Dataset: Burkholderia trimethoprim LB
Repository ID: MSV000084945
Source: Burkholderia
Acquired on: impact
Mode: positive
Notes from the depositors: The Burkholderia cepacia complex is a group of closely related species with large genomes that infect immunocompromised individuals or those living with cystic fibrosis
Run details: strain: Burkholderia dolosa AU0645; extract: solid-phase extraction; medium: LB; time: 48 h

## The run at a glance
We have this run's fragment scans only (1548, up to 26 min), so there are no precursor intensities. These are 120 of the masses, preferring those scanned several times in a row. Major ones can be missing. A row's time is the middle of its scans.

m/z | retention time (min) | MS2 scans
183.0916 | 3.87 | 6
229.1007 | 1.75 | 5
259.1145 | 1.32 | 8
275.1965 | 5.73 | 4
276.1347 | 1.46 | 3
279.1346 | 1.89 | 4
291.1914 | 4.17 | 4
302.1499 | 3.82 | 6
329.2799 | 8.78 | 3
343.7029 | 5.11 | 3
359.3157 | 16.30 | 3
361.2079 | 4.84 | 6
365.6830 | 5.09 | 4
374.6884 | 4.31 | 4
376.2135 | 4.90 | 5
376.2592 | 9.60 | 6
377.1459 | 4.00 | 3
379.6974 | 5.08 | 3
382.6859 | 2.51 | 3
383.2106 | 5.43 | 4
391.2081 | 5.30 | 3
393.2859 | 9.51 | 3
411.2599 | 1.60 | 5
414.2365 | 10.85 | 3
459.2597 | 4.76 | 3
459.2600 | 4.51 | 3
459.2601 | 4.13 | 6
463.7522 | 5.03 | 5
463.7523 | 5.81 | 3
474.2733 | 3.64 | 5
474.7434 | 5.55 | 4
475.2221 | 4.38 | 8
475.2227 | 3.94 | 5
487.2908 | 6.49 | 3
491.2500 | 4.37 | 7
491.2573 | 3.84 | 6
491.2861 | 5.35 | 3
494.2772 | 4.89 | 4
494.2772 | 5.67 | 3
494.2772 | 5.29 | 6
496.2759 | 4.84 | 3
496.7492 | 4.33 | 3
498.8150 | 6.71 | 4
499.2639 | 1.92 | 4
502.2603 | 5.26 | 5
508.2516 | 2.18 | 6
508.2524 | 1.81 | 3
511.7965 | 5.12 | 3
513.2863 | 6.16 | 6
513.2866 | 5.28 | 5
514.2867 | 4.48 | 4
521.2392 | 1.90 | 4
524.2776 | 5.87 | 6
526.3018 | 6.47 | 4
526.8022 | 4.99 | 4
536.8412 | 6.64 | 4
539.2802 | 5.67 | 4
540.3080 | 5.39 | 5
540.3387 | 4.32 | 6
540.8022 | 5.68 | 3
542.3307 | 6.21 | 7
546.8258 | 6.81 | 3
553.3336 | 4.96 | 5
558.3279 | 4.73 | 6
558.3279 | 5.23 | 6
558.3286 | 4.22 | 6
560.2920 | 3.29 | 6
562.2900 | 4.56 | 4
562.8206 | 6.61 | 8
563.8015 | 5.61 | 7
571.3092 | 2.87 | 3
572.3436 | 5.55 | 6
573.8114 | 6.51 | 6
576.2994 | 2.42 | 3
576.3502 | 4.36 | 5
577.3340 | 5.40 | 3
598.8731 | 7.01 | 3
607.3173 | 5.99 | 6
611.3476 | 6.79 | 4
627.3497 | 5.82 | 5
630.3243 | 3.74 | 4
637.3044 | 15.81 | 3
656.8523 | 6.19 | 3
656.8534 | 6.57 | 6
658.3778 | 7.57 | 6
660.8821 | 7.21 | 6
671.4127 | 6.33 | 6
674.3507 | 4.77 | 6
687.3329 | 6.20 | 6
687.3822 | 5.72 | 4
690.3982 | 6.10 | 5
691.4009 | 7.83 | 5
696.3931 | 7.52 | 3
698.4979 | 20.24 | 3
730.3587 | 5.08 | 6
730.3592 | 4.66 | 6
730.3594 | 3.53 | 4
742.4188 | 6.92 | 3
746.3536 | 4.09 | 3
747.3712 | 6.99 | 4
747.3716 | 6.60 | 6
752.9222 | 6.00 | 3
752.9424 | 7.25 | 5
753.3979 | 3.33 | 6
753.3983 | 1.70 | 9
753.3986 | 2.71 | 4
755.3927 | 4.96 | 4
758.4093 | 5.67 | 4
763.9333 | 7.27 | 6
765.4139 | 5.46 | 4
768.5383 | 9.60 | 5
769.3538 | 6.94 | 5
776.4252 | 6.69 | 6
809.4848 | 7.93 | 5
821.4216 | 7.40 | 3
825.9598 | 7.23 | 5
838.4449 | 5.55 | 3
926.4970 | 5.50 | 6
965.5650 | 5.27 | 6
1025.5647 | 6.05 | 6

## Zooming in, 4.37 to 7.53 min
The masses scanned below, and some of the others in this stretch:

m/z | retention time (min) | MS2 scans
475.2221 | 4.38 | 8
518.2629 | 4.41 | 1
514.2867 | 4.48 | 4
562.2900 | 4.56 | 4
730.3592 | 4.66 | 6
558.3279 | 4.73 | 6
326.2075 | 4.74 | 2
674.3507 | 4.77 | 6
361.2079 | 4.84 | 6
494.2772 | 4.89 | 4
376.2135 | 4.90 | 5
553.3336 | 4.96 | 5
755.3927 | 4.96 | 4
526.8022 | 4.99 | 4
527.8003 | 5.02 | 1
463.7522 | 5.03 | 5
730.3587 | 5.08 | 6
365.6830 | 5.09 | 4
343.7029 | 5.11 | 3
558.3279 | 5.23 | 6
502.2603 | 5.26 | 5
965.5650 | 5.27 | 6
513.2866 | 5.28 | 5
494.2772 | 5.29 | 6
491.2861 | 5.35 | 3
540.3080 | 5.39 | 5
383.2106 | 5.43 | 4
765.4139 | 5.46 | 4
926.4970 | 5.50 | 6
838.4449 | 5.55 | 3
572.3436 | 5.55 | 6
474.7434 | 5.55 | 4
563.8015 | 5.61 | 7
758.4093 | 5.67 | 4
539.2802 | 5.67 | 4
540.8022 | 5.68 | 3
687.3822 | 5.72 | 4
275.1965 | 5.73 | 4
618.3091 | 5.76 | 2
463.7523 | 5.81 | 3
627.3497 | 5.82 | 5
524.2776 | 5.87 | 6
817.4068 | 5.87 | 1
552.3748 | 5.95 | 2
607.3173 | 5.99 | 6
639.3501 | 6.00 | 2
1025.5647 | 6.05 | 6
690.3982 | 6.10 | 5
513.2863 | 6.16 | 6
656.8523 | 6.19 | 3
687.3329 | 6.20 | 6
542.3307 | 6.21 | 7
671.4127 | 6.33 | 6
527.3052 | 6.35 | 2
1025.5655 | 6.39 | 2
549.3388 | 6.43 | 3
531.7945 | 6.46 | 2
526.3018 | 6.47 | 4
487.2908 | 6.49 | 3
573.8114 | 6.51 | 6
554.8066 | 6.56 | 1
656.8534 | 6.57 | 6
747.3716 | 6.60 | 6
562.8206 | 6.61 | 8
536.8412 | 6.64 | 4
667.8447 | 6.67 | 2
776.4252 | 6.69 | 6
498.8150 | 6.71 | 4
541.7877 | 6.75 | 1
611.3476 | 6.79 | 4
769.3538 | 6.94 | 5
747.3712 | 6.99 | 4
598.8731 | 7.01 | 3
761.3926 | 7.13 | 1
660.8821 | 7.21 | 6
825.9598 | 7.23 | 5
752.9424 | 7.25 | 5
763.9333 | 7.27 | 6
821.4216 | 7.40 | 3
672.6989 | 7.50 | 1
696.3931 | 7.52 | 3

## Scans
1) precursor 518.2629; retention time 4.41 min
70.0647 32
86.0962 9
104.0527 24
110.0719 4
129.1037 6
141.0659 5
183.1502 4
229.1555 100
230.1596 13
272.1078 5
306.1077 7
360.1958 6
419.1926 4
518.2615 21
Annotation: C22H40N5O7S+; most likely C22H39N5O7S as [M+H]+. No structure assigned.

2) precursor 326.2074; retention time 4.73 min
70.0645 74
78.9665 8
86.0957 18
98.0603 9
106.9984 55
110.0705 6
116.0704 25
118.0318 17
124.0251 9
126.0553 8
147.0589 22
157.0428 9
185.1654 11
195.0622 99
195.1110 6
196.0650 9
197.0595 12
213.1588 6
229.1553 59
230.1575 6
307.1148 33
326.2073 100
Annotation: C16H28N3O4+; most likely C16H27N3O4 as [M+H]+. No structure assigned.

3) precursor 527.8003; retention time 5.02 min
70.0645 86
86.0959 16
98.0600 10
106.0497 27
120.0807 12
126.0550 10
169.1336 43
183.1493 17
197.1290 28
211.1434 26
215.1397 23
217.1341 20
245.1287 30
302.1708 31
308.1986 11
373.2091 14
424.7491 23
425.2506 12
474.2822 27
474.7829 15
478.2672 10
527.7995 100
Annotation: Fragments with one fitting formula: 169.1336 C9H17N2O+, 126.0550 C6H8NO2+, 120.0807 C8H10N+, 106.0497 C3H8NO3+, 98.0600 C5H8NO+, 86.0959 C5H12N+, 70.0645 C4H8N+. No confident formula. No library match.

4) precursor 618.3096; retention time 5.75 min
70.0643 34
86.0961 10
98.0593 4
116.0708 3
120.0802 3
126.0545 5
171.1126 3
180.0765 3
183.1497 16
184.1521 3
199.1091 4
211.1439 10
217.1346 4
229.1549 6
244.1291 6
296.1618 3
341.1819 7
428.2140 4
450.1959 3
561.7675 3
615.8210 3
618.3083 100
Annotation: Fragments with one fitting formula: 171.1126 C8H15N2O2+, 126.0545 C6H8NO2+, 120.0802 C8H10N+, 116.0708 C5H10NO2+, 86.0961 C5H12N+. No confident formula. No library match.

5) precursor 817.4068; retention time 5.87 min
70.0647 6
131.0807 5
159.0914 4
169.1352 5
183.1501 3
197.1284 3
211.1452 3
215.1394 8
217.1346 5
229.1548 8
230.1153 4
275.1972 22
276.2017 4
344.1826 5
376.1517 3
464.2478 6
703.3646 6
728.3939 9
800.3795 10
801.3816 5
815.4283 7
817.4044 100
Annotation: Mass differences fit NH3 to 800.3795. Fragments with one fitting formula: 159.0914 C10H11N2+, 70.0647 C4H8N+. No confident formula. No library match.

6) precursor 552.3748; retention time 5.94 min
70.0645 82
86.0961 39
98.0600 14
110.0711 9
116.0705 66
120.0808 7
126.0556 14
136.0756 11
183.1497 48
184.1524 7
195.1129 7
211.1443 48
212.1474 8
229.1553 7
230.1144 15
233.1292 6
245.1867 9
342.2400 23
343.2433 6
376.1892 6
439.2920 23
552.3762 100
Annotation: C28H50N5O6+; most likely C28H49N5O6 as [M+H]+. No structure assigned. This scan alone may not settle the call. Estimated probability 0.82.
Chance of each structure for C28H49N5O6 [M+H]+: CC(C)CC(N)C(=O)N1CCCC1C(=O)N1CCCC1C(=O)NC(CC(C)C)C(=O)NC(CC(C)C)C(=O)O (10%); CCC(C)C(N)C(=O)N1CCCC1C(=O)NC(C(=O)N1CCCC1C(=O)NC(C(=O)O)C(C)CC)C(C)CC (in silico) (8%); none of these (82%)
Fragment ions: 70.0645: C4H8N+; 86.0961: C5H12N+; 98.0600: C5H8NO+; 110.0711: C5H8N3+; 116.0705: C5H10NO2+; 120.0808: C8H10N+; 126.0556: C6H8NO2+; 136.0756: C8H10NO+; 183.1497: C10H19N2O+; 195.1129: C10H15N2O2+; 211.1443: C11H19N2O2+; 229.1553: C11H21N2O3+; 233.1292: C13H17N2O2+; 439.2920: C22H39N4O5+; 552.3762: C28H50N5O6+ (precursor)

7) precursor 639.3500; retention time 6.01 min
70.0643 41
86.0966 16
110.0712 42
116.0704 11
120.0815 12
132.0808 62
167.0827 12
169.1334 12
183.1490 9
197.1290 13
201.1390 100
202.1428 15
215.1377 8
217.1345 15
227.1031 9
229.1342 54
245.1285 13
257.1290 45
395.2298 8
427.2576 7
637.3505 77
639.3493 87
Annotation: Best ion formula, uncertain: C33H47N6O7+. Estimated probability 0.72.
Fragment ions: 70.0643: C4H8N+; 86.0966: C5H12N+; 110.0712: C5H8N3+; 116.0704: C5H10NO2+; 120.0815: C8H10N+; 132.0808: C9H10N+; 169.1334: C9H17N2O+; 183.1490: C10H19N2O+; 197.1290: C10H17N2O2+; 201.1390: C13H17N2+; 229.1342: C14H17N2O+; 245.1285: C14H17N2O2+; 257.1290: C15H17N2O2+; 427.2576: C25H35N2O4+; 639.3493: C33H47N6O7+ (precursor)

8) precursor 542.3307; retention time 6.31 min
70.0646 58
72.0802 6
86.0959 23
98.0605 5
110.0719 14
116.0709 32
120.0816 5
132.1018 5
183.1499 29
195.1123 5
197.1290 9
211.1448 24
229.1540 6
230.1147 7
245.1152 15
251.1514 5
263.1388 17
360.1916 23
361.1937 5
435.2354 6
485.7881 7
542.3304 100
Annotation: Fragments with one fitting formula: 132.1018 C6H14NO2+, 116.0709 C5H10NO2+, 98.0605 C5H8NO+, 86.0959 C5H12N+, 72.0802 C4H10N+, 70.0646 C4H8N+. No confident formula. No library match.

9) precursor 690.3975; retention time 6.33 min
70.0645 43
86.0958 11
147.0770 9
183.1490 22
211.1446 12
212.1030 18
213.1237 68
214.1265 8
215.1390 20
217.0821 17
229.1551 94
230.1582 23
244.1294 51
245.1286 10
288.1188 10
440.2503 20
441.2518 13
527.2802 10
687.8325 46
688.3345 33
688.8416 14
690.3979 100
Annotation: Fragments with one fitting formula: 86.0958 C5H12N+, 70.0645 C4H8N+. No confident formula. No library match.

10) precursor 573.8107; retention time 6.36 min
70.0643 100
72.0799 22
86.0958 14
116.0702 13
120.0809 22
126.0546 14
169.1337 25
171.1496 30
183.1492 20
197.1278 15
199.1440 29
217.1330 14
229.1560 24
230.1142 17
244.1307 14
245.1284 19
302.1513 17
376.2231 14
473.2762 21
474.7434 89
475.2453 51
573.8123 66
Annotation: Fragments with one fitting formula: 171.1496 C9H19N2O+, 169.1337 C9H17N2O+, 126.0546 C6H8NO2+, 120.0809 C8H10N+, 116.0702 C5H10NO2+, 86.0958 C5H12N+. No confident formula. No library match.

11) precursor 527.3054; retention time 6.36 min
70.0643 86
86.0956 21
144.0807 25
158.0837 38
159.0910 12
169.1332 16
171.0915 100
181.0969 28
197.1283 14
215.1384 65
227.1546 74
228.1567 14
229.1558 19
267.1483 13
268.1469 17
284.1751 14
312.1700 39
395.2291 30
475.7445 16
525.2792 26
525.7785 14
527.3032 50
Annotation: Fragments with one fitting formula: 171.0915 C11H11N2+, 169.1332 C9H17N2O+, 159.0910 C10H11N2+, 144.0807 C10H10N+. No confident formula. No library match.

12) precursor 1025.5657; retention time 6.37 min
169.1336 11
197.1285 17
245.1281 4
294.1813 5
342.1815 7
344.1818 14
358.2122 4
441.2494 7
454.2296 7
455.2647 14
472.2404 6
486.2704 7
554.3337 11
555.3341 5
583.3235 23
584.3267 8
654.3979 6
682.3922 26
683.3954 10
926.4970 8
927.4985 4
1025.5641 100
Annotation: Best ion formula, uncertain: C50H77N10O13+. Estimated probability 0.52.
Fragment ions: 169.1336: C9H17N2O+; 197.1285: C10H17N2O2+; 245.1281: C14H17N2O2+; 294.1813: C15H24N3O3+; 342.1815: C19H24N3O3+; 358.2122: C20H28N3O3+; 926.4970: C45H68N9O12+ (loss of C5H9NO); 927.4985: C49H67N8O10+; 1025.5641: C50H77N10O13+ (precursor)

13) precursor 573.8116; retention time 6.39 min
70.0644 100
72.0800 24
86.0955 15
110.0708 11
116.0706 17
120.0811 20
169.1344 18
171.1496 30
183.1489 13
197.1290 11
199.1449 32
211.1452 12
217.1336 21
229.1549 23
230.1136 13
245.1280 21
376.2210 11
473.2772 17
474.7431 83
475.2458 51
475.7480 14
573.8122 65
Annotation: Fragments with one fitting formula: 171.1496 C9H19N2O+, 120.0811 C8H10N+, 116.0706 C5H10NO2+, 110.0708 C5H8N3+, 70.0644 C4H8N+. No confident formula. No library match.

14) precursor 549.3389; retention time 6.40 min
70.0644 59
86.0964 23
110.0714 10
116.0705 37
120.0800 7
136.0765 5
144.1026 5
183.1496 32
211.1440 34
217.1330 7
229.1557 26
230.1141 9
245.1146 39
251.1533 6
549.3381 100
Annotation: Fragments with one fitting formula: 116.0705 C5H10NO2+, 110.0714 C5H8N3+, 86.0964 C5H12N+. No confident formula. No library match.

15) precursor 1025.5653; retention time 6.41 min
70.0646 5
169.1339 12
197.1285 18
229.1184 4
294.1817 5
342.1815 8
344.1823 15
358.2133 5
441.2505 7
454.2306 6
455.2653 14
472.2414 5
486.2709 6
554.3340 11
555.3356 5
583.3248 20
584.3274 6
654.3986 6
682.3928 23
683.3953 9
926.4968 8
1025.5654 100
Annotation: Best ion formula, uncertain: C50H77N10O13+. Estimated probability 0.52.
Fragment ions: 70.0646: C4H8N+; 169.1339: C9H17N2O+; 197.1285: C10H17N2O2+; 294.1817: C15H24N3O3+; 342.1815: C19H24N3O3+; 926.4968: C45H68N9O12+ (loss of C5H9NO); 1025.5654: C50H77N10O13+ (precursor)

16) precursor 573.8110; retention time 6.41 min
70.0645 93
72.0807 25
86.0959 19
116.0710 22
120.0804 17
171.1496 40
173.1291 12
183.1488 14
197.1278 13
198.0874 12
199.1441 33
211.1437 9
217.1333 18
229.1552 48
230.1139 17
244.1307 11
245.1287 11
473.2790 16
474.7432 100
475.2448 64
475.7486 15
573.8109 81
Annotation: Fragments with one fitting formula: 171.1496 C9H19N2O+, 120.0804 C8H10N+, 116.0710 C5H10NO2+, 86.0959 C5H12N+, 72.0807 C4H10N+, 70.0645 C4H8N+. No confident formula. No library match.

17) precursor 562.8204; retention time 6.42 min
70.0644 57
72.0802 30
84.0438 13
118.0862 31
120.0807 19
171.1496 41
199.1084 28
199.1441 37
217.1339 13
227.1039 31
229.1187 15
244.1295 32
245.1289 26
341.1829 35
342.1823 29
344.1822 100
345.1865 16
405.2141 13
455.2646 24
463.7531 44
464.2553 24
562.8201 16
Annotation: Fragments with one fitting formula: 171.1496 C9H19N2O+, 120.0807 C8H10N+, 118.0862 C5H12NO2+, 84.0438 C4H6NO+, 72.0802 C4H10N+, 70.0644 C4H8N+. No confident formula. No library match.

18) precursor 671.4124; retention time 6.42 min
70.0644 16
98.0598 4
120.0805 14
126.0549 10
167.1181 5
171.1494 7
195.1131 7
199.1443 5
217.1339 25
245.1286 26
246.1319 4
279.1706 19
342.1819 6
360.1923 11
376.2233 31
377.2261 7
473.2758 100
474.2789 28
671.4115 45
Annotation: Tentatively CC(C)CC(NC(=O)C(Cc1ccccc1)NC(=O)C1CCCN1C(=O)C1CCCN1C(=O)C(NC(=O)C(N)C(C)C)C(C)C)C(=O)O or a related isomer (C35H54N6O7, [M+H]+). Estimated probability 0.58.
Fragment ions: 70.0644: C4H8N+; 98.0598: C5H8NO+; 120.0805: C8H10N+; 126.0549: C6H8NO2+; 167.1181: C9H15N2O+; 171.1494: C9H19N2O+; 195.1131: C10H15N2O2+; 199.1443: C10H19N2O2+; 217.1339: C13H17N2O+; 245.1286: C14H17N2O2+; 279.1706: C15H23N2O3+; 342.1819: C19H24N3O3+; 360.1923: C19H26N3O4+; 376.2233: C20H30N3O4+; 473.2758: C25H37N4O5+; 671.4115: C35H55N6O7+ (precursor)

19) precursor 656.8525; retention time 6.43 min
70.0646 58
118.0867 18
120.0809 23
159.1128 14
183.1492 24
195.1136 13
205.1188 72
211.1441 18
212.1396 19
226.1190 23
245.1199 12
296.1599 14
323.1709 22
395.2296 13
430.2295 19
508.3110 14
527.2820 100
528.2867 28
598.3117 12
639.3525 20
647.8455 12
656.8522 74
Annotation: Fragments with one fitting formula: 159.1128 C7H15N2O2+, 120.0809 C8H10N+, 118.0867 C5H12NO2+, 70.0646 C4H8N+. No confident formula. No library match.

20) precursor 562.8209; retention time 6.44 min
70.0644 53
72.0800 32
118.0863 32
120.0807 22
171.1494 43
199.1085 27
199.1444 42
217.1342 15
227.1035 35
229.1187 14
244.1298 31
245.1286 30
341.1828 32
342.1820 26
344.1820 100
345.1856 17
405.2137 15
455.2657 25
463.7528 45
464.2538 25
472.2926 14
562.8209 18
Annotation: Fragments with one fitting formula: 171.1494 C9H19N2O+, 120.0807 C8H10N+, 118.0863 C5H12NO2+, 70.0644 C4H8N+. No confident formula. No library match.

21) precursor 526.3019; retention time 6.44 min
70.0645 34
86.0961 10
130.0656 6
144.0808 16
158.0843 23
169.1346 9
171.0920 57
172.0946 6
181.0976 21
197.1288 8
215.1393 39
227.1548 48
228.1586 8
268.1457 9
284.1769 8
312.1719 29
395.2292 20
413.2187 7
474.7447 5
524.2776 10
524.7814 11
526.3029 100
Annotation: Best ion formula, uncertain: C28H40N5O5+. Estimated probability 0.66.
Chance of each structure for C28H39N5O5 [M+H]+: CC(C)CC1NC(C(=O)NCC(=O)N2CCCC2C(=O)NC(C(=O)O)C(C)C)Cc2c[nH]c3cccc1c23 (in silico) (11%); none of these (89%)
Fragment ions: 70.0645: C4H8N+; 86.0961: C5H12N+; 130.0656: C9H8N+; 144.0808: C10H10N+; 158.0843: C10H10N2+•; 171.0920: C11H11N2+; 181.0976: C9H13N2O2+; 197.1288: C10H17N2O2+; 215.1393: C10H19N2O3+; 227.1548: C15H19N2+; 268.1457: C18H20O2+•; 284.1769: C19H24O2+•; 312.1719: C20H24O3+•; 395.2292: C19H31N4O5+; 413.2187: C22H29N4O4+; 526.3029: C28H40N5O5+ (precursor)

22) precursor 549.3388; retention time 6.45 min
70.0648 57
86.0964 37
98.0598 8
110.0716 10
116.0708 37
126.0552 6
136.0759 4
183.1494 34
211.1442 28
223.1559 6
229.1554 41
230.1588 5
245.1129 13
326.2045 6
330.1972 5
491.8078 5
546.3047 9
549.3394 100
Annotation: Fragments with one fitting formula: 136.0759 C8H10NO+, 126.0552 C6H8NO2+, 116.0708 C5H10NO2+, 98.0598 C5H8NO+, 86.0964 C5H12N+, 70.0648 C4H8N+. No confident formula. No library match.

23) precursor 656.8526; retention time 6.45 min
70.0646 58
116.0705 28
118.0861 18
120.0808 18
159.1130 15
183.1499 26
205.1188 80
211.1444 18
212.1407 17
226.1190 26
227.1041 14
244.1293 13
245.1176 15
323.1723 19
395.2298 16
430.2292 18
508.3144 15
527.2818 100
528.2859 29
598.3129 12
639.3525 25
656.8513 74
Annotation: Fragments with one fitting formula: 159.1130 C7H15N2O2+, 120.0808 C8H10N+, 118.0861 C5H12NO2+, 116.0705 C5H10NO2+, 70.0646 C4H8N+. No confident formula. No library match.

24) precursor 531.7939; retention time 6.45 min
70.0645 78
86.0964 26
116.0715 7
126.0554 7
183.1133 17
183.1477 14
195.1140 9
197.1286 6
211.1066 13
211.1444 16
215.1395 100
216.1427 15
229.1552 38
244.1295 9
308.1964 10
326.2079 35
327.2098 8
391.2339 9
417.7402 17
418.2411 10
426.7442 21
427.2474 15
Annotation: Fragments with one fitting formula: 126.0554 C6H8NO2+, 86.0964 C5H12N+, 70.0645 C4H8N+. No confident formula. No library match.

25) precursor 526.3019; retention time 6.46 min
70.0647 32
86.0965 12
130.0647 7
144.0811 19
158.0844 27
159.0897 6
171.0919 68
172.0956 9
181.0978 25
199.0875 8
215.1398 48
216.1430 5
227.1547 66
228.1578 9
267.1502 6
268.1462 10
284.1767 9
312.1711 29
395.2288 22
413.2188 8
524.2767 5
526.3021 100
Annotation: Best ion formula, uncertain: C28H40N5O5+. Estimated probability 0.66.
Chance of each structure for C28H39N5O5 [M+H]+: CC(C)CC1NC(C(=O)NCC(=O)N2CCCC2C(=O)NC(C(=O)O)C(C)C)Cc2c[nH]c3cccc1c23 (in silico) (11%); none of these (89%)
Fragment ions: 70.0647: C4H8N+; 86.0965: C5H12N+; 130.0647: C9H8N+; 144.0811: C10H10N+; 158.0844: C10H10N2+•; 171.0919: C11H11N2+; 181.0978: C9H13N2O2+; 227.1547: C15H19N2+; 268.1462: C18H20O2+•; 284.1767: C19H24O2+•; 312.1711: C18H22N3O2+; 395.2288: C19H31N4O5+; 413.2188: C22H29N4O4+; 526.3021: C28H40N5O5+ (precursor)

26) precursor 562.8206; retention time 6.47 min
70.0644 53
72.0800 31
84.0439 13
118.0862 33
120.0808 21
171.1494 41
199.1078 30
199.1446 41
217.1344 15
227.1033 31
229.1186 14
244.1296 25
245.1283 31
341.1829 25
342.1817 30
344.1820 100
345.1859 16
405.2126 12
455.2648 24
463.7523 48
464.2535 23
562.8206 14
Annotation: Fragments with one fitting formula: 171.1494 C9H19N2O+, 120.0808 C8H10N+, 118.0862 C5H12NO2+, 84.0439 C4H6NO+. No confident formula. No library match.

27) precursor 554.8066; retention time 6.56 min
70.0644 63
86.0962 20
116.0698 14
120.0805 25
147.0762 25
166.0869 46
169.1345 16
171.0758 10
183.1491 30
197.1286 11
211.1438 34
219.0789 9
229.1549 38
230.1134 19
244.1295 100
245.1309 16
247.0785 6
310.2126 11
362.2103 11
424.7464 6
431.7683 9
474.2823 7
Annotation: Fragments with one fitting formula: 171.0758 C7H11N2O3+, 147.0762 C5H11N2O3+, 120.0805 C8H10N+, 86.0962 C5H12N+. No confident formula. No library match.

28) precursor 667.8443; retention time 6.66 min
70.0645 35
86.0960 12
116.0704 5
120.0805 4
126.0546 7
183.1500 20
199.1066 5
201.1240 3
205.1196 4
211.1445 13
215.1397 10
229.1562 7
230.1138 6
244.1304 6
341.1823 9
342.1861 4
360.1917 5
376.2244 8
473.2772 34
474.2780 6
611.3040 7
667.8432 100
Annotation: Fragments with one fitting formula: 126.0546 C6H8NO2+, 120.0805 C8H10N+, 116.0704 C5H10NO2+, 86.0960 C5H12N+, 70.0645 C4H8N+. No confident formula. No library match.

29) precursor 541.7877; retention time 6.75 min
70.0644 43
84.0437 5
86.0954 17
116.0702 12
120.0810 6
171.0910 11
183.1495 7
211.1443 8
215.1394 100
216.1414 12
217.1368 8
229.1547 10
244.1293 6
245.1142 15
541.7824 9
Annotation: Fragments with one fitting formula: 171.0910 C11H11N2+, 120.0810 C8H10N+, 116.0702 C5H10NO2+, 84.0437 C4H6NO+, 70.0644 C4H8N+. No confident formula. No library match.

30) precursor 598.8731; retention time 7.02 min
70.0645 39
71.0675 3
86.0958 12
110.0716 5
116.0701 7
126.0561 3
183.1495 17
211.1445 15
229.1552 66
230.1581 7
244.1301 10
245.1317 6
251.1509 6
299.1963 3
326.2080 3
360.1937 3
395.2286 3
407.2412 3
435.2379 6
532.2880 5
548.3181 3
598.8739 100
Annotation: Fragments with one fitting formula: 116.0701 C5H10NO2+, 86.0958 C5H12N+, 70.0645 C4H8N+. No confident formula. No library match.

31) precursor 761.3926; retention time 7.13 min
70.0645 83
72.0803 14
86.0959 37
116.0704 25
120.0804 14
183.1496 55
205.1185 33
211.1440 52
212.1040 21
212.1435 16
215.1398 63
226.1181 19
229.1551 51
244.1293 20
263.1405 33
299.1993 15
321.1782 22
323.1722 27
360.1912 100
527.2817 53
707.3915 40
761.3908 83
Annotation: Fragments with one fitting formula: 120.0804 C8H10N+, 116.0704 C5H10NO2+, 86.0959 C5H12N+, 72.0803 C4H10N+, 70.0645 C4H8N+. No confident formula. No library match.

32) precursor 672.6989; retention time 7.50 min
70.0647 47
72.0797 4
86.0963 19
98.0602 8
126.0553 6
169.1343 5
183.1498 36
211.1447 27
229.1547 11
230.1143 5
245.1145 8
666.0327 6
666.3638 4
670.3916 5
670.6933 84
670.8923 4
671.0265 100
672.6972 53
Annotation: Fragments with one fitting formula: 126.0553 C6H8NO2+, 98.0602 C5H8NO+, 86.0963 C5H12N+, 70.0647 C4H8N+. No confident formula. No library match.

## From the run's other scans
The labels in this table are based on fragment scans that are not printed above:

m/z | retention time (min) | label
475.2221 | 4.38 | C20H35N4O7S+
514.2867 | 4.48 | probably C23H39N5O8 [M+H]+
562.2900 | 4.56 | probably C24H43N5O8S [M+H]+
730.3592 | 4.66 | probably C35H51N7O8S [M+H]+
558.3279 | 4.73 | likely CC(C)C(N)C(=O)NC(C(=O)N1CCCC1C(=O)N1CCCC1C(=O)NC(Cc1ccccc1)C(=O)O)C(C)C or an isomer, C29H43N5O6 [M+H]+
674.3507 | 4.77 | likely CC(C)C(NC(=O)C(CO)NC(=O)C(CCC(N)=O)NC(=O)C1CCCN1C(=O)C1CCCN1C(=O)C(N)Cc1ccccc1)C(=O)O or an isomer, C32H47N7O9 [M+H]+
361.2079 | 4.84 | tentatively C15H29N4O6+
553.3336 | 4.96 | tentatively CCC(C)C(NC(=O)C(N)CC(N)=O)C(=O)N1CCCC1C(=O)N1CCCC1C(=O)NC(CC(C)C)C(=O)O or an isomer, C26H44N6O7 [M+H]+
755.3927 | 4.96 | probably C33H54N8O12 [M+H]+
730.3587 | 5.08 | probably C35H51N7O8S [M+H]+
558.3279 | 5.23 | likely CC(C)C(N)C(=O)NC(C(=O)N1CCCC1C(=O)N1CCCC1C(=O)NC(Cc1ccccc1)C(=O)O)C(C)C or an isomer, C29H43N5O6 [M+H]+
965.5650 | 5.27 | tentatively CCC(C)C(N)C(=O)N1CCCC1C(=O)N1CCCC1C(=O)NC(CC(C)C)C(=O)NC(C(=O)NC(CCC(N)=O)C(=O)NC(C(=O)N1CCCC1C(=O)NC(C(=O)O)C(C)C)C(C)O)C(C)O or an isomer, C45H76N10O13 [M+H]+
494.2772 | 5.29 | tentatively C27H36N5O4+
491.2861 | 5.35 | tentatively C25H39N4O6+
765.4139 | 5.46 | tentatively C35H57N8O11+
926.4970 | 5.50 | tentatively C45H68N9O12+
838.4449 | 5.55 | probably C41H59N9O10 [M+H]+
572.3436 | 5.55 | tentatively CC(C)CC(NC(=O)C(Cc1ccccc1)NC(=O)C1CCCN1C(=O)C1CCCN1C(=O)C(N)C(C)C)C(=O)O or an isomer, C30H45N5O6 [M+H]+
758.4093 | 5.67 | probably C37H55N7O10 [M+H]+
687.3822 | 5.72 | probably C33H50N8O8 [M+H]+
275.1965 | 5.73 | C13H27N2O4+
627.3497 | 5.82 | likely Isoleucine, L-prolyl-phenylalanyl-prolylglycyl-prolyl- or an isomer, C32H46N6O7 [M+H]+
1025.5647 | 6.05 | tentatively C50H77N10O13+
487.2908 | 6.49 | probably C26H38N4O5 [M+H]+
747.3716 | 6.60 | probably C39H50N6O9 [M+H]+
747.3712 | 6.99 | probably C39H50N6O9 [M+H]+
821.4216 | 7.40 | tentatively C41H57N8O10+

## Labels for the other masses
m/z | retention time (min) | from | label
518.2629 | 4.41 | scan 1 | probably C22H39N5O7S [M+H]+
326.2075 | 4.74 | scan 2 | probably C16H27N3O4 [M+H]+
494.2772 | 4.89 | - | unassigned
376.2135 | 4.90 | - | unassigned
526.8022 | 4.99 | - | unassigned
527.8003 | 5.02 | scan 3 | unassigned
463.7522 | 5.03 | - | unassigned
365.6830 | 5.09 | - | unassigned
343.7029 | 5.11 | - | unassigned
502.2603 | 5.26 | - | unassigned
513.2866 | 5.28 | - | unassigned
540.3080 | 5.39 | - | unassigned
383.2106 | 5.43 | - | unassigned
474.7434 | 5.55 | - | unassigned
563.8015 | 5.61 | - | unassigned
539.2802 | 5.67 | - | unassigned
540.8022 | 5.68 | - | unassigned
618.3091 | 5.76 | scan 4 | unassigned
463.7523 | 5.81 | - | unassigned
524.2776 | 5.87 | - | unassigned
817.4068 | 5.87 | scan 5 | unassigned
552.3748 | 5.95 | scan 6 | probably C28H49N5O6 [M+H]+
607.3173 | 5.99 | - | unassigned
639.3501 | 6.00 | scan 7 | tentatively C33H47N6O7+
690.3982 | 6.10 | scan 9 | unassigned
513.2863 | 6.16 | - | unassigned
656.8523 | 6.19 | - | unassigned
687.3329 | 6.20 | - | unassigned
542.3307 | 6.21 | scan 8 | unassigned
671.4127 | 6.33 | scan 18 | tentatively CC(C)CC(NC(=O)C(Cc1ccccc1)NC(=O)C1CCCN1C(=O)C1CCCN1C(=O)C(NC(=O)C(N)C(C)C)C(C)C)C(=O)O or an isomer, C35H54N6O7 [M+H]+
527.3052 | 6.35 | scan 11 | unassigned
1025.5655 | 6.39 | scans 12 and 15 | tentatively C50H77N10O13+
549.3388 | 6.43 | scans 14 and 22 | unassigned
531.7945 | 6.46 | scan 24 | unassigned
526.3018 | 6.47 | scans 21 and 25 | tentatively C28H40N5O5+
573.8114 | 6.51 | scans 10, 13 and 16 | unassigned
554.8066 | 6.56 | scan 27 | unassigned
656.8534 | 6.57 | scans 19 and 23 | unassigned
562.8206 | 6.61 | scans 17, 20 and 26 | unassigned
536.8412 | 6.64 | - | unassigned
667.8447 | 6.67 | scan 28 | unassigned
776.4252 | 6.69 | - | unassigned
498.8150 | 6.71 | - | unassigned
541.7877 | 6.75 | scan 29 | unassigned
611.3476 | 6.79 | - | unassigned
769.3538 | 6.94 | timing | probably [M+Na]+ of the molecule that gives 747.3712 (C39H50N6O9)
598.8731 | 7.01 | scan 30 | unassigned
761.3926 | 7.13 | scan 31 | unassigned
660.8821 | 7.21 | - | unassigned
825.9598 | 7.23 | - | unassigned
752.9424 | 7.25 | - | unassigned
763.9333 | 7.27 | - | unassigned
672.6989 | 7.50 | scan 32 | unassigned
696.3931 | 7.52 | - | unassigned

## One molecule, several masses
- At 6.99 min, 2 masses probably come from one molecule, C39H50N6O9: 747.3712 [M+H]+ and 769.3538 [M+Na]+.